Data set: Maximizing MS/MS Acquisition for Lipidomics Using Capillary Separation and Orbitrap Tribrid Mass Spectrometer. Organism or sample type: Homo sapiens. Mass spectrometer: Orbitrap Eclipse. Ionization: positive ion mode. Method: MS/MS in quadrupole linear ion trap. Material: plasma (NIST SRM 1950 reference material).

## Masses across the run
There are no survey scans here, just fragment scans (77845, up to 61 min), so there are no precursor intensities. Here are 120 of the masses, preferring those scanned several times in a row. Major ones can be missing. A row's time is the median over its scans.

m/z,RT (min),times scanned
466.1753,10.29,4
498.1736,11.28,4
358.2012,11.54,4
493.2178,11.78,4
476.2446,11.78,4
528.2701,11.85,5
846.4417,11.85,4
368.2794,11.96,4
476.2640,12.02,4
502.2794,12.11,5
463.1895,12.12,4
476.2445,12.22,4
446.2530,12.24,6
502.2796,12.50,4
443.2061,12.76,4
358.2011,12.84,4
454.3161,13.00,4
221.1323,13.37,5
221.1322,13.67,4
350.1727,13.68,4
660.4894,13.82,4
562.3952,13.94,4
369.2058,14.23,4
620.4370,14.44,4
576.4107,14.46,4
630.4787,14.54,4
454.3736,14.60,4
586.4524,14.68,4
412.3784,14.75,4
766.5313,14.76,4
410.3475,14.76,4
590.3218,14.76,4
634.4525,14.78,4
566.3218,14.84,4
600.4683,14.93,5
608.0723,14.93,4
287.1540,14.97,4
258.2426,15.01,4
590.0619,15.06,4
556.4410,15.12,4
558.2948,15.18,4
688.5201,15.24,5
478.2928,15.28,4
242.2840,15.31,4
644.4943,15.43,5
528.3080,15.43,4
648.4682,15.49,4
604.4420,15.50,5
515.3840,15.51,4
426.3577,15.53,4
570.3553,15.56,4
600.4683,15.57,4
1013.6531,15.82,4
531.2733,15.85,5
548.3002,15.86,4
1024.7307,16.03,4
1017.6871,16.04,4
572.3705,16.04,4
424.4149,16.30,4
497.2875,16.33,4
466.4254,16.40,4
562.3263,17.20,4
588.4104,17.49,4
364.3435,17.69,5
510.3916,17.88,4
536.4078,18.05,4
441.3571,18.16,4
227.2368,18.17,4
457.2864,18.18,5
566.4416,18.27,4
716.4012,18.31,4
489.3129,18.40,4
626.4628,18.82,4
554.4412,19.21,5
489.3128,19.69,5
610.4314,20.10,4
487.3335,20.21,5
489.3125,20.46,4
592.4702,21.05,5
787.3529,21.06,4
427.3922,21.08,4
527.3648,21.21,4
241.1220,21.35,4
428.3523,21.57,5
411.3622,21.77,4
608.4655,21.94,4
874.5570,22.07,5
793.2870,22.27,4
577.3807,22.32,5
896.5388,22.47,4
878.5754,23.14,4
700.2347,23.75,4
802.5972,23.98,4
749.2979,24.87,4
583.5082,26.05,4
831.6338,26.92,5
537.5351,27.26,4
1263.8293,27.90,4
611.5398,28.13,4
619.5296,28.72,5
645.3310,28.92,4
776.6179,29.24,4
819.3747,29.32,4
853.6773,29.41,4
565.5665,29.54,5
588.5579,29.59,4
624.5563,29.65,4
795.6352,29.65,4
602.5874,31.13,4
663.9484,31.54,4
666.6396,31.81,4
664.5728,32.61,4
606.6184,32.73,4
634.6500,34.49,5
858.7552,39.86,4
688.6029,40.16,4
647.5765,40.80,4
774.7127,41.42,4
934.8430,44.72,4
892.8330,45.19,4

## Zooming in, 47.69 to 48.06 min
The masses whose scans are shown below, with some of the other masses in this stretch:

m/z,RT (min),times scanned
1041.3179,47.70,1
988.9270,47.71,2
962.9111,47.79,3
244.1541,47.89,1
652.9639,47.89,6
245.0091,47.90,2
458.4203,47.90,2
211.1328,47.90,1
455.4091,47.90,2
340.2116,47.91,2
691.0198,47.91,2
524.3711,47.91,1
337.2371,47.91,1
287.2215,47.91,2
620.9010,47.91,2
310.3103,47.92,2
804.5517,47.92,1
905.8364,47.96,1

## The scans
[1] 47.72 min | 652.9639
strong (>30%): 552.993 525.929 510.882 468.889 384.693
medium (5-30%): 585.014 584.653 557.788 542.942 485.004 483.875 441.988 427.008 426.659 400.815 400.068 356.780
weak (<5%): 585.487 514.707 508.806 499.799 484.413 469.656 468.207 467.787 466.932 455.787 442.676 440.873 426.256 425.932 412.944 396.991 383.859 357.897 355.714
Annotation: Likely inorganic or metal-containing ion. Confidence 0.65.

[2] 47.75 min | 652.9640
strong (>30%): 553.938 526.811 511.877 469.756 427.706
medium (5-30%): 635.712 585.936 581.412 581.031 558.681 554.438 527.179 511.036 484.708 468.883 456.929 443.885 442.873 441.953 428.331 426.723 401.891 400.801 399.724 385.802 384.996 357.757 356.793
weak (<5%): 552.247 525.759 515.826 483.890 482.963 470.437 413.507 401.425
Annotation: Likely inorganic or metal-containing ion. Confidence 0.65.

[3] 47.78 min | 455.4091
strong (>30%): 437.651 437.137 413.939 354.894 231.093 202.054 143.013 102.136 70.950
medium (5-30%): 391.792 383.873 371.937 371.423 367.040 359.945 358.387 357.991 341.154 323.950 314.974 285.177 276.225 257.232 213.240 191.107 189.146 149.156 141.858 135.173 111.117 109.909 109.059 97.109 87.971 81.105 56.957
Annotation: Tentative composition C28H55O4+. This ion alone may not settle the call. Much of the strong signal is not assigned to this ion.

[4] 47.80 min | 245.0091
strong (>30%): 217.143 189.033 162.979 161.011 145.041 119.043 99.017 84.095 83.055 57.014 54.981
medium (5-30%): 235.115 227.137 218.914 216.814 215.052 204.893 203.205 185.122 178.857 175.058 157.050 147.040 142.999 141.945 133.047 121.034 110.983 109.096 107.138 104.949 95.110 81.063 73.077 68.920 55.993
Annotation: No annotation.

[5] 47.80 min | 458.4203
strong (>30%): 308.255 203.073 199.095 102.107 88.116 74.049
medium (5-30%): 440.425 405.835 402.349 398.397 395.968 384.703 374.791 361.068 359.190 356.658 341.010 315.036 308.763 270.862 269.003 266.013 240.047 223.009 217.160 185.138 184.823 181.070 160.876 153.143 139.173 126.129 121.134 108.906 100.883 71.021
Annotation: Tentative composition C27H56NO4+. Much of the strong signal is not assigned to this ion.

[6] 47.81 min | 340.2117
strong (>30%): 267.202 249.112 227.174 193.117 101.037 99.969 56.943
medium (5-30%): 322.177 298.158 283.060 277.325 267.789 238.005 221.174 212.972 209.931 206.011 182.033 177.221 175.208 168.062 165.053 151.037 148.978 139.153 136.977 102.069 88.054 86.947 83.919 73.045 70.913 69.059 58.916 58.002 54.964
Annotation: Tentative composition C18H30NO5+.

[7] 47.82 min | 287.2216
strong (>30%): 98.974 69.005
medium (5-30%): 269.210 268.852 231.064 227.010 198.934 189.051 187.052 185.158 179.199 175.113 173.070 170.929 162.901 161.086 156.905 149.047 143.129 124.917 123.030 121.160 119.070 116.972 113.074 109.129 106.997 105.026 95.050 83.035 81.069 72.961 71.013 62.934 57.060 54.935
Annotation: Tentative composition C16H31O4+. Much of the strong signal is not assigned to this ion.

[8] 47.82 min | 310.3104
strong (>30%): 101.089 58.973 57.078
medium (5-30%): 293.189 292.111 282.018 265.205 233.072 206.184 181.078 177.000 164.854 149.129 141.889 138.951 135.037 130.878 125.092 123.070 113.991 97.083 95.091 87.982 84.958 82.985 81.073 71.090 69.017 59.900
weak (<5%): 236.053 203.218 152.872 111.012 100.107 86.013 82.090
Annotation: Tentative composition C20H40NO+. Much of the strong signal is not assigned to this ion.

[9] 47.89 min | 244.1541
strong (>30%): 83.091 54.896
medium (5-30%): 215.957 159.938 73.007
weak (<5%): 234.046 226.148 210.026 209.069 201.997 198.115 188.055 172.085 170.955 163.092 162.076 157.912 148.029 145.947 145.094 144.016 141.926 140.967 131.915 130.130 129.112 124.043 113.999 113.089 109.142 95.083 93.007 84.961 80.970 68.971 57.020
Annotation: The ion is C12H22NO4+. A better scan would help confirm this. Much of the strong signal is not assigned to this ion.

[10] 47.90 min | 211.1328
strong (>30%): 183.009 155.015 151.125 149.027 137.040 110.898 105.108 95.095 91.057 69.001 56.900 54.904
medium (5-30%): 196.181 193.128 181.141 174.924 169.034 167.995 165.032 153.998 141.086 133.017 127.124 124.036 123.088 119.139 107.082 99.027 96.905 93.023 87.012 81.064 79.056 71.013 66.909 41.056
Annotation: Tentative composition C12H19O3+. Much of the strong signal is not assigned to this ion.

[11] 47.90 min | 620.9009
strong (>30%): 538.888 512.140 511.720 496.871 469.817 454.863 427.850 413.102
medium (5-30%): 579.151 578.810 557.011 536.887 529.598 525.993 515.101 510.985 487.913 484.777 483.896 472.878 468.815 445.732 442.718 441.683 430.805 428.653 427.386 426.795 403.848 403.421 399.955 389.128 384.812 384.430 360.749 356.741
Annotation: Likely inorganic or metal-containing ion. Confidence 0.65.

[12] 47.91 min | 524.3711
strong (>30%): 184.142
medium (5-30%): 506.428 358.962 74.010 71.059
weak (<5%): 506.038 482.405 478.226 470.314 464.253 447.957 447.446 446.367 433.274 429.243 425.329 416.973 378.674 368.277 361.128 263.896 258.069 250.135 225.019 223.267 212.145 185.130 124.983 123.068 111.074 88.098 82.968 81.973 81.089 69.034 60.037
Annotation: Tentative composition C26H55NO7P+. A better scan would help confirm this. Much of the strong signal is not assigned to this ion.

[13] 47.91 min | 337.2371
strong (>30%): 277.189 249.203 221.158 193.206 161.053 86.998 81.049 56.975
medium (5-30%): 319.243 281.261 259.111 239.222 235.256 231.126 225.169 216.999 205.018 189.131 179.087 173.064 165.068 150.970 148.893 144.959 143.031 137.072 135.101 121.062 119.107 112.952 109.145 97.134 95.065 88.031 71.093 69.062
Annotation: Tentative composition C20H33O4+. Much of the strong signal is not assigned to this ion.

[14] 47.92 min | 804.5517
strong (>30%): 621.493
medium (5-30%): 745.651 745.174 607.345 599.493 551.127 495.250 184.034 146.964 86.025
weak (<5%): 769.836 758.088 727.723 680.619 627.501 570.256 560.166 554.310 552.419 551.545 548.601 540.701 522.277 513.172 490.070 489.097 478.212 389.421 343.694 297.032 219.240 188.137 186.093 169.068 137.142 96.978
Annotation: Tentative composition C44H80NNaO8P+.

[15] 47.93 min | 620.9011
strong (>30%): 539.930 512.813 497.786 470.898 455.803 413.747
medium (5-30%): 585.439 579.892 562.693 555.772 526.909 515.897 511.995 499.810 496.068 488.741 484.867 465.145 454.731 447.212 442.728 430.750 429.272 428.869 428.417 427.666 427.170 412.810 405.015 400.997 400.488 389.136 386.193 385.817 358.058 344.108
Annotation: Likely inorganic or metal-containing ion. Confidence 0.65.

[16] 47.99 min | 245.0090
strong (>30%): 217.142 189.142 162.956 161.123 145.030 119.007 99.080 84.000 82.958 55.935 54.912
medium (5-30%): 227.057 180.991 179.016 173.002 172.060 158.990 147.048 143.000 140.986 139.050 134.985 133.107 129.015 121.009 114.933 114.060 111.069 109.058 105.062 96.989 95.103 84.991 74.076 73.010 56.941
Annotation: No annotation.

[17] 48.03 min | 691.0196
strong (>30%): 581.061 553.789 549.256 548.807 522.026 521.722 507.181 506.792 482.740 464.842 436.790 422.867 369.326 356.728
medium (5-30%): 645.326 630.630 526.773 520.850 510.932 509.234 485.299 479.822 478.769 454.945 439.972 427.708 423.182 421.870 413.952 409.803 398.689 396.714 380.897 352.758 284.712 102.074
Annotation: Likely inorganic or metal-containing ion. Confidence 0.65.

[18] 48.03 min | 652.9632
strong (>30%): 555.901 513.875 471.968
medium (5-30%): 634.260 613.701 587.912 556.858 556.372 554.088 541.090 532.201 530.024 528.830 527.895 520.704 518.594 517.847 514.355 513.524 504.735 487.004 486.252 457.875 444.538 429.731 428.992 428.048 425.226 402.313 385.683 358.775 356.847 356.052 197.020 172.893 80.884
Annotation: Likely inorganic or metal-containing ion. Confidence 0.65.

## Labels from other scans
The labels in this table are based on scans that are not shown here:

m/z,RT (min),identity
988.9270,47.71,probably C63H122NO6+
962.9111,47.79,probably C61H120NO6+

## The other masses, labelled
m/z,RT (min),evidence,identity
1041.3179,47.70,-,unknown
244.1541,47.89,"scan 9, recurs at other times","probably C12H22NO4+ (the spectrum may be mixed) (perhaps background, or a peak's tail)"
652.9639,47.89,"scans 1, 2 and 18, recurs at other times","probably an inorganic or metal-containing ion (perhaps background, or a peak's tail)"
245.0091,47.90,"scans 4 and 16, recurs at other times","unknown (perhaps background, or a peak's tail)"
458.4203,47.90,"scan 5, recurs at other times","tentatively C27H56NO4+ (the spectrum may be mixed) (perhaps background, or a peak's tail)"
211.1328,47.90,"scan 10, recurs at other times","tentatively C12H19O3+ (the spectrum may be mixed) (perhaps background, or a peak's tail)"
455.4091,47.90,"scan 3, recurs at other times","tentatively C28H55O4+ (the spectrum may be mixed) (perhaps background, or a peak's tail)"
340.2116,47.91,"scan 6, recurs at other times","tentatively C18H30NO5+ (perhaps background, or a peak's tail)"
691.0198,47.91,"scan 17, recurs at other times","probably an inorganic or metal-containing ion (perhaps background, or a peak's tail)"
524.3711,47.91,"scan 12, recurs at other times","tentatively C26H55NO7P+ (the spectrum may be mixed) (perhaps background, or a peak's tail)"
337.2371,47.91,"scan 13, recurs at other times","tentatively C20H33O4+ (the spectrum may be mixed) (perhaps background, or a peak's tail)"
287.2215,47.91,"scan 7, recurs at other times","tentatively C16H31O4+ (the spectrum may be mixed) (perhaps background, or a peak's tail)"
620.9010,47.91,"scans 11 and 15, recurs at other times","probably an inorganic or metal-containing ion (perhaps background, or a peak's tail)"
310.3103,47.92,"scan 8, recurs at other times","tentatively C20H40NO+ (the spectrum may be mixed) (perhaps background, or a peak's tail)"
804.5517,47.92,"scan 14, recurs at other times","tentatively C44H80NNaO8P+ (perhaps background, or a peak's tail)"
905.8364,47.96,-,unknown